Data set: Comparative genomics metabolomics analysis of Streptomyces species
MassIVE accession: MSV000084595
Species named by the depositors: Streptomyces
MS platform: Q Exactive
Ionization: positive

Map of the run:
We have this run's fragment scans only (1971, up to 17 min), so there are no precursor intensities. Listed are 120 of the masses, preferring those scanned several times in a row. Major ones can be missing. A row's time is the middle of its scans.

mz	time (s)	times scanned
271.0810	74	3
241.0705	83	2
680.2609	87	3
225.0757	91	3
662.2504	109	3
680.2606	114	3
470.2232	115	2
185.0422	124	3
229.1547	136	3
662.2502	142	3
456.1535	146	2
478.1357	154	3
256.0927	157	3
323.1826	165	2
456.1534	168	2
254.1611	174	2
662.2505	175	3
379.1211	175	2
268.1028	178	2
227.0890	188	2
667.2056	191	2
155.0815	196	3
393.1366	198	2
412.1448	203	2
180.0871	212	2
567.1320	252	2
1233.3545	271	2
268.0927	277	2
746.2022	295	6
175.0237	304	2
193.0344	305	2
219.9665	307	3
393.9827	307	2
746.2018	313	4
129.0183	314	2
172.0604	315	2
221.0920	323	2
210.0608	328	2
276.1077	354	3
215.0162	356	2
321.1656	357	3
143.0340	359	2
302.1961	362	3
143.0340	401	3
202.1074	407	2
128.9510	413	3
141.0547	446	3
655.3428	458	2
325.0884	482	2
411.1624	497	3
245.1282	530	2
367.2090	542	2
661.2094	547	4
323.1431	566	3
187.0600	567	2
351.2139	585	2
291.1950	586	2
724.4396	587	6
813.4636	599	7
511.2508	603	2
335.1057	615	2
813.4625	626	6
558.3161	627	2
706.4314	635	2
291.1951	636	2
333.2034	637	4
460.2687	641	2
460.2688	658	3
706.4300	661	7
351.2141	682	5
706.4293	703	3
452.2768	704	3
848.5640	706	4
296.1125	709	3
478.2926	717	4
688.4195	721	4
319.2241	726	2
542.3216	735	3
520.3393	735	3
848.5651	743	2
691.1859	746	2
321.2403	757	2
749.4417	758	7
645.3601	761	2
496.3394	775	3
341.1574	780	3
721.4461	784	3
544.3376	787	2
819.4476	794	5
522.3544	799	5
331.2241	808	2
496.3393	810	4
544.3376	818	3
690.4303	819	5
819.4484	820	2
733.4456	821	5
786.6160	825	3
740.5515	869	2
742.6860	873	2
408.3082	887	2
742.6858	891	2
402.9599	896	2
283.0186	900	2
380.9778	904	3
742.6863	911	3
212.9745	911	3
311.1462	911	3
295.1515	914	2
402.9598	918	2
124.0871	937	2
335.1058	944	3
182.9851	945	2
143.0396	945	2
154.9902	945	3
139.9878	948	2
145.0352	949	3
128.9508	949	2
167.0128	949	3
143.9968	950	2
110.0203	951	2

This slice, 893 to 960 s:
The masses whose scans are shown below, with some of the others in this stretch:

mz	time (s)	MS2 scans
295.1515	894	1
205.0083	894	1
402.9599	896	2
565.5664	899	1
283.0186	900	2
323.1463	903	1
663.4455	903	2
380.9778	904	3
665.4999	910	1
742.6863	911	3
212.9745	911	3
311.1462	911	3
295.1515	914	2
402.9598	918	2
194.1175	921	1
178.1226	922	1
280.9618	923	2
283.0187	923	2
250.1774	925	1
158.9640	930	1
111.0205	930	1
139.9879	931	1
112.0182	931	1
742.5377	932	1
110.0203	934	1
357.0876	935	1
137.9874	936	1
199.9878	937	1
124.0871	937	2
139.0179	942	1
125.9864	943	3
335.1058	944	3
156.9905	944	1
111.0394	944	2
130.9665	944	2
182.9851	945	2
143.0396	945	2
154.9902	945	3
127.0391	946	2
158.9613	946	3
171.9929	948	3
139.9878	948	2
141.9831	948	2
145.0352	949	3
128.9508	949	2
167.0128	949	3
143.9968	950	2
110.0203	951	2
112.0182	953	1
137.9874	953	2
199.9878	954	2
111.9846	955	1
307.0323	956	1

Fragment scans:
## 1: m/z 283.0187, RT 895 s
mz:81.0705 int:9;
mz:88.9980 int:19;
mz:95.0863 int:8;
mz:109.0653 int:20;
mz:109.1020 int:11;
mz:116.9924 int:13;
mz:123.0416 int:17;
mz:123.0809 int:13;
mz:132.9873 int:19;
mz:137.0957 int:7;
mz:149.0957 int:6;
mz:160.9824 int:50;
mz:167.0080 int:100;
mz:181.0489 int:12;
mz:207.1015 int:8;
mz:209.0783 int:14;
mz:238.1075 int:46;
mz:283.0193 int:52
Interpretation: Fragments with one fitting formula: 81.0705 C6H9+.

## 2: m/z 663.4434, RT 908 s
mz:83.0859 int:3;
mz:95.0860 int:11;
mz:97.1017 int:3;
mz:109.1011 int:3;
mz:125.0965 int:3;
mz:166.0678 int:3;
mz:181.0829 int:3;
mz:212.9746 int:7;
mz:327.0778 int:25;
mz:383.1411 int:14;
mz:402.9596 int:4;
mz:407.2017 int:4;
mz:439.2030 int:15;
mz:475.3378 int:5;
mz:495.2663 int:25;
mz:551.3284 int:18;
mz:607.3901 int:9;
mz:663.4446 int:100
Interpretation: Fragments with one fitting formula: 125.0965 C8H13O+, 109.1011 C8H13+, 97.1017 C7H13+, 95.0860 C7H11+, 83.0859 C6H11+.

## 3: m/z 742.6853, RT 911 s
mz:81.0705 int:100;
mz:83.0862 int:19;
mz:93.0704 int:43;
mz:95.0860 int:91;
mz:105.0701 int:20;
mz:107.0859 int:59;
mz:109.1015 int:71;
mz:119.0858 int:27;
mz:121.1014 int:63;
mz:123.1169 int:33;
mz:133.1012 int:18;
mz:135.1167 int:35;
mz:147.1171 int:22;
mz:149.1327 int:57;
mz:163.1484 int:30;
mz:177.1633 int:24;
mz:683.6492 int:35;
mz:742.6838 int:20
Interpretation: Best formula C52H84O as [M+NH4]+; not identified further.
Peaks:
- 742.6838: C52H88NO+ precursor
- 683.6492: C50H83+
- 177.1633: C13H21+
- 163.1484: C12H19+
- 149.1327: C11H17+
- 147.1171: C11H15+
- 135.1167: C10H15+
- 133.1012: C10H13+
- 123.1169: C9H15+
- 121.1014: C9H13+
- 119.0858: C9H11+
- 109.1015: C8H13+
- 107.0859: C8H11+
- 105.0701: C8H9+
- 95.0860: C7H11+
- 93.0704: C7H9+
- 83.0862: C6H11+
- 81.0705: C6H9+

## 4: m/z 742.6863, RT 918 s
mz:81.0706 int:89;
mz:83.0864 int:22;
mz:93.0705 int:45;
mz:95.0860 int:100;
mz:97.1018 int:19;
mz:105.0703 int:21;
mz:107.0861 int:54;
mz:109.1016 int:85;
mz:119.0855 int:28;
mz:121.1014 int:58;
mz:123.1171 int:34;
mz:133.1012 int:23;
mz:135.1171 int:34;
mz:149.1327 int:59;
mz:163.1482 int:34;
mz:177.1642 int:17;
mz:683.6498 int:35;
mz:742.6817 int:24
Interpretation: Formula candidates: C52H88NO+ 0.67. If right, neutral C52H84O, [M+NH4]+. Under C52H88NO+: peaks explained: 683.6498 C50H83+, 177.1642 C13H21+, 163.1482 C12H19+, 149.1327 C11H17+, 135.1171 C10H15+, 133.1012 C10H13+, 123.1171 C9H15+, 121.1014 C9H13+, 119.0855 C9H11+, 109.1016 C8H13+, 107.0861 C8H11+, 105.0703 C8H9+, 97.1018 C7H13+, 95.0860 C7H11+, 93.0705 C7H9+, 83.0864 C6H11+, 81.0706 C6H9+.

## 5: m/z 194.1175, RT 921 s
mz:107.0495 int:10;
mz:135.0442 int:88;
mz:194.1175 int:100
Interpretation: Composition C11H16NO2+; not identified further. Estimated probability 0.99.
Peaks:
- 194.1175: C11H16NO2+ precursor
- 135.0442: C8H7O2+
- 107.0495: C7H7O+

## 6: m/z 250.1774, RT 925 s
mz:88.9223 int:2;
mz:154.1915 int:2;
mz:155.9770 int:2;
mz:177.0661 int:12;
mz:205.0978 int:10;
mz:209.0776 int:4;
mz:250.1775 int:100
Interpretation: Tentative composition C13H25NNaO2+. Another ion of the same compound would help confirm this.

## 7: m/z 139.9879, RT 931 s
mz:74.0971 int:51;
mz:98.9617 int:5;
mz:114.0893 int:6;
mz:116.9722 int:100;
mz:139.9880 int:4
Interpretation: Reads as inorganic or metal-containing ion. Estimated probability 0.80.

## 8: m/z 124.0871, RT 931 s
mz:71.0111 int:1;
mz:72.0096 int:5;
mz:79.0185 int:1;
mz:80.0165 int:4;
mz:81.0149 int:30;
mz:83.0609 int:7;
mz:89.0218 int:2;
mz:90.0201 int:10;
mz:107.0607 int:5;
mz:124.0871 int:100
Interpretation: Tentative composition C6H10N3+.

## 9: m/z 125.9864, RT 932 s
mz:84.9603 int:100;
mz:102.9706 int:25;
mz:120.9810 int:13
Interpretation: Probably not a sample metabolite as such: calcium adduct ion, CaC3H4NO2+. Estimated probability 0.65.

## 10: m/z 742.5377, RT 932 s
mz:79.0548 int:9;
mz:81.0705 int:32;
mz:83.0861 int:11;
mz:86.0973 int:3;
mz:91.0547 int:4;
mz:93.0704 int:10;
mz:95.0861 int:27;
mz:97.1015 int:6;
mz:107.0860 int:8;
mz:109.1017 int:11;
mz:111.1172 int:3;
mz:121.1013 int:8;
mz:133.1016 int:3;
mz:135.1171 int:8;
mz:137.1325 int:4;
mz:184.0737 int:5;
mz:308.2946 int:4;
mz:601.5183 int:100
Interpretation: Composition C41H77NO8P+; not identified further.

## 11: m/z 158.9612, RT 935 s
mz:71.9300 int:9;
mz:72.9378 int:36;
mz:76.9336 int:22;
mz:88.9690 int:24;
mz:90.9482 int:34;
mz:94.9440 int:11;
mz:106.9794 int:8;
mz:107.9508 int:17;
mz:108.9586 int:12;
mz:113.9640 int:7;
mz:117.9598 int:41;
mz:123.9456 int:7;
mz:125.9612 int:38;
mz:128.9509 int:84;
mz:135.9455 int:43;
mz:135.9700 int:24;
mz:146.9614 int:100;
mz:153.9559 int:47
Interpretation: Reads as inorganic or metal-containing ion. Estimated probability 0.80.

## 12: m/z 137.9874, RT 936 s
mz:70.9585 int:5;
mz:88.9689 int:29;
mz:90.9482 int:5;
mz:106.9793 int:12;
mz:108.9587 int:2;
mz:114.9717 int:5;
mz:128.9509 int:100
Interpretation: Reads as inorganic or metal-containing ion. Estimated probability 0.80.

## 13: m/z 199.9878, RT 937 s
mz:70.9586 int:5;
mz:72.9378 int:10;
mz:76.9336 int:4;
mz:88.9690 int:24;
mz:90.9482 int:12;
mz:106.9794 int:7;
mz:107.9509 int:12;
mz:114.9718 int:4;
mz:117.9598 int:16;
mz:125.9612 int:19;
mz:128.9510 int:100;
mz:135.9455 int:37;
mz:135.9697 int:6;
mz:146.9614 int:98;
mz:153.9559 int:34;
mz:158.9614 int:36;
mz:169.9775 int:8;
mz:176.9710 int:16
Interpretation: Reads as inorganic or metal-containing ion. Estimated probability 0.80.

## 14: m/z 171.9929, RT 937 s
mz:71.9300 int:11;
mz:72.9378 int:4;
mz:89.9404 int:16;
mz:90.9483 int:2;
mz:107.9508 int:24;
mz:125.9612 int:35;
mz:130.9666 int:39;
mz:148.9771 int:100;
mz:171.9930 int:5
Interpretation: Reads as inorganic or metal-containing ion. Estimated probability 0.80.

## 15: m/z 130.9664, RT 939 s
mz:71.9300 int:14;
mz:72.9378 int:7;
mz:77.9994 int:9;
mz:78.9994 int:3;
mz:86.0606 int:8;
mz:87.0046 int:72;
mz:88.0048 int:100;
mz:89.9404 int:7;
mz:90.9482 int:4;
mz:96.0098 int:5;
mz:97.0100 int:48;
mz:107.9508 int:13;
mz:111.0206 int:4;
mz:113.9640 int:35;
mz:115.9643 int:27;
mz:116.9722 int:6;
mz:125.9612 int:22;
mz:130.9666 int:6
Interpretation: Probably not a sample metabolite as such: iron adduct ion, FeC2H5NO2+. Estimated probability 0.97.

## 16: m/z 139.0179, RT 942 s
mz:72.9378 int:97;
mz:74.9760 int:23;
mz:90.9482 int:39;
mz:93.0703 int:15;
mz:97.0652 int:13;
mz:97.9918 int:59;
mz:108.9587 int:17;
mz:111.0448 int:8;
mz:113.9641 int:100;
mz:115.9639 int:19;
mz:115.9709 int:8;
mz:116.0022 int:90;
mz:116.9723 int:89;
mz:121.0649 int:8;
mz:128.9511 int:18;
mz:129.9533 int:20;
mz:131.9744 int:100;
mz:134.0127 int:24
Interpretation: Reads as inorganic or metal-containing ion. Estimated probability 0.80.

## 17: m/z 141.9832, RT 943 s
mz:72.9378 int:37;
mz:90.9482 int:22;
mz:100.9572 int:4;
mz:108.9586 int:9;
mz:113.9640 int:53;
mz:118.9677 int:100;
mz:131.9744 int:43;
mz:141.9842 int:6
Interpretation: Reads as inorganic or metal-containing ion. Estimated probability 0.80.

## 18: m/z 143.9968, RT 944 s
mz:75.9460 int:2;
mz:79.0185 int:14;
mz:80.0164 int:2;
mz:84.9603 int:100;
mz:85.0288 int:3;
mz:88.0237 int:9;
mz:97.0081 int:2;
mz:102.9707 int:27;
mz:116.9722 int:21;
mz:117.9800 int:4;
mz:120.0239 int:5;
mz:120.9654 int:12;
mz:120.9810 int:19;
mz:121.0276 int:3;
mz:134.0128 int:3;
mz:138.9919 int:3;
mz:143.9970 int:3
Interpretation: Reads as inorganic or metal-containing ion. Estimated probability 0.80.

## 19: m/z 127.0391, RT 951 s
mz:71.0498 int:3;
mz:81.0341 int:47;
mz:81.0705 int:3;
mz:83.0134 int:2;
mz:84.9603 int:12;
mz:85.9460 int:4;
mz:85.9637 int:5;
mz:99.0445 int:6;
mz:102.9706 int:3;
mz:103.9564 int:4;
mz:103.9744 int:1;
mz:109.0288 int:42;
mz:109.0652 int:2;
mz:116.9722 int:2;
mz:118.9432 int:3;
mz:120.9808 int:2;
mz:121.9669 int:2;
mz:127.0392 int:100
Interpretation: Composition C6H7O3+; not identified further. Estimated probability 1.00.
Peaks:
- 127.0392: C6H7O3+ precursor
- 109.0288: C6H5O2+
- 99.0445: C5H7O2+
- 81.0341: C5H5O+
- 71.0498: C4H7O+

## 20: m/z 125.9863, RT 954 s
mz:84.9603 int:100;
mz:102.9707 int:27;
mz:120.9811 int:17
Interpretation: Probably not a sample metabolite as such: calcium adduct ion, CaC3H4NO2+. Estimated probability 0.65.

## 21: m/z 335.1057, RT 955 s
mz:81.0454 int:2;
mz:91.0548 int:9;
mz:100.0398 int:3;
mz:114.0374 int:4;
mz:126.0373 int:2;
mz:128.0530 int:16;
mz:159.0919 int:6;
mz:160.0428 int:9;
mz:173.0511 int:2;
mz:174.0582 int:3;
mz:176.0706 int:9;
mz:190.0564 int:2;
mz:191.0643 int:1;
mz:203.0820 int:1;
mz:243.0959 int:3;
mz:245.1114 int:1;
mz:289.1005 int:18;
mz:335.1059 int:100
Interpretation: Tentative: Penicillin G (C16H18N2O4S, [M+H]+), c1cccc(CC(=O)NC2C(=O)N3C2SC(C)(C)C3C(=O)O)c1, or a close isomer.
Peaks:
- 335.1059: C16H19N2O4S+ precursor
- 289.1005: C15H17N2O2S+
- 176.0706: C10H10NO2+
- 160.0428: C6H10NO2S+
- 159.0919: C10H11N2+
- 128.0530: C6H10NS+
- 114.0374: C5H8NS+
- 91.0548: C7H7+
- 81.0454: C4H5N2+

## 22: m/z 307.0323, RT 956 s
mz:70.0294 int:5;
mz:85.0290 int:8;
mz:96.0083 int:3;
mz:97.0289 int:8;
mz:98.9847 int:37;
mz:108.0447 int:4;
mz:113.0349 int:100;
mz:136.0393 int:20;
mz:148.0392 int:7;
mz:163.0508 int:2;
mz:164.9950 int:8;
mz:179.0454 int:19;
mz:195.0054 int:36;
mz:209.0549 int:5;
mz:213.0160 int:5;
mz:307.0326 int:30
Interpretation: Likely formula C9H11N2O8P ([M+H]+, ion C9H12N2O8P+). Estimated probability 0.71.
Peaks:
- 307.0326: C9H12N2O8P+ precursor
- 213.0160: C5H10O7P+
- 195.0054: C5H8O6P+
- 179.0454: C8H7N2O3+
- 164.9950: C4H6O5P+
- 148.0392: C8H6NO2+
- 136.0393: C7H6NO2+
- 113.0349: C4H5N2O2+
- 98.9847: H4O4P+
- 97.0289: C5H5O2+
- 85.0290: C4H5O2+
- 70.0294: C3H4NO+
Chance of each structure for C9H11N2O8P [M+H]+:
- O=C1CC2OCC3OC(C4OP(=O)(O)OC34)N2C(=O)N1 11%
- O=c1ccn2c(n1)OC1C(OP(=O)(O)O)C(CO)OC12 (in silico) 4%
- something else 85%

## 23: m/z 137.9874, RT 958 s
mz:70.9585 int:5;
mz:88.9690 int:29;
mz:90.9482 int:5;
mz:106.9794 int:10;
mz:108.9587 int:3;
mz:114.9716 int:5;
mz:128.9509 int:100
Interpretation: Reads as inorganic or metal-containing ion. Estimated probability 0.80.

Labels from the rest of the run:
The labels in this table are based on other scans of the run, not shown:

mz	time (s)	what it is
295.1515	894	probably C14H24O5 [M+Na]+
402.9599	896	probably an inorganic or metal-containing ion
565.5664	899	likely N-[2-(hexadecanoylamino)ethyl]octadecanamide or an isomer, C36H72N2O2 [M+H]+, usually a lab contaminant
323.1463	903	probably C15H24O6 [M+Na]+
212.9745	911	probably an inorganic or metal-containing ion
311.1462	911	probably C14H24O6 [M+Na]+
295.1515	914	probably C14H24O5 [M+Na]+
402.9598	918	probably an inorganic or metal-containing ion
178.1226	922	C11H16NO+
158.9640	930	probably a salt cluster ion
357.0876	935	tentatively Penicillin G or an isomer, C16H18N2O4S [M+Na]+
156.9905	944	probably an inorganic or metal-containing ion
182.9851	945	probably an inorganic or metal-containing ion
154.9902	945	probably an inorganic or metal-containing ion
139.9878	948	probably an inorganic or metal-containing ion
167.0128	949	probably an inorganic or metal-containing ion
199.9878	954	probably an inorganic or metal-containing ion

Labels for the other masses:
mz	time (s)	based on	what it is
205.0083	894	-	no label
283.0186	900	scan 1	no label
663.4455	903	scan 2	no label
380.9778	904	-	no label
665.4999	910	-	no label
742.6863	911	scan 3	probably C52H84O [M+NH4]+
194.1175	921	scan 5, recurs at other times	C11H16NO2+ (perhaps background, or a peak's tail)
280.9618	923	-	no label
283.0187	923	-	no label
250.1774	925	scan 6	tentatively C13H25NNaO2+
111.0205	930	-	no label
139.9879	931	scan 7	probably an inorganic or metal-containing ion
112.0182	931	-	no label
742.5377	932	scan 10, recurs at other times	probably C41H77NO8P+ (perhaps background, or a peak's tail)
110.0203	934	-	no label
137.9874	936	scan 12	probably an inorganic or metal-containing ion
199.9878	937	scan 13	probably an inorganic or metal-containing ion
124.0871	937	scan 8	tentatively C6H10N3+
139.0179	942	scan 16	probably an inorganic or metal-containing ion
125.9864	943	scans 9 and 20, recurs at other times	probably a calcium adduct ion (perhaps background, or a peak's tail)
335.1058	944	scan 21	tentatively Penicillin G or an isomer, C16H18N2O4S [M+H]+
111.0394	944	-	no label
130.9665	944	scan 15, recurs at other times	probably an iron adduct ion (perhaps background, or a peak's tail)
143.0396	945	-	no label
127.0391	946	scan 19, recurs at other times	C6H7O3+ (perhaps background, or a peak's tail)
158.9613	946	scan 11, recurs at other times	probably an inorganic or metal-containing ion (perhaps background, or a peak's tail)
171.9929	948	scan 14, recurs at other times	probably an inorganic or metal-containing ion (perhaps background, or a peak's tail)
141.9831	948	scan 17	probably an inorganic or metal-containing ion
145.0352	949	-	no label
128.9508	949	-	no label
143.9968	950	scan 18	probably an inorganic or metal-containing ion
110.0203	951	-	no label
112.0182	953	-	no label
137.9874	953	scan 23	probably an inorganic or metal-containing ion
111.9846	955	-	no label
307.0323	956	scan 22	probably C9H11N2O8P [M+H]+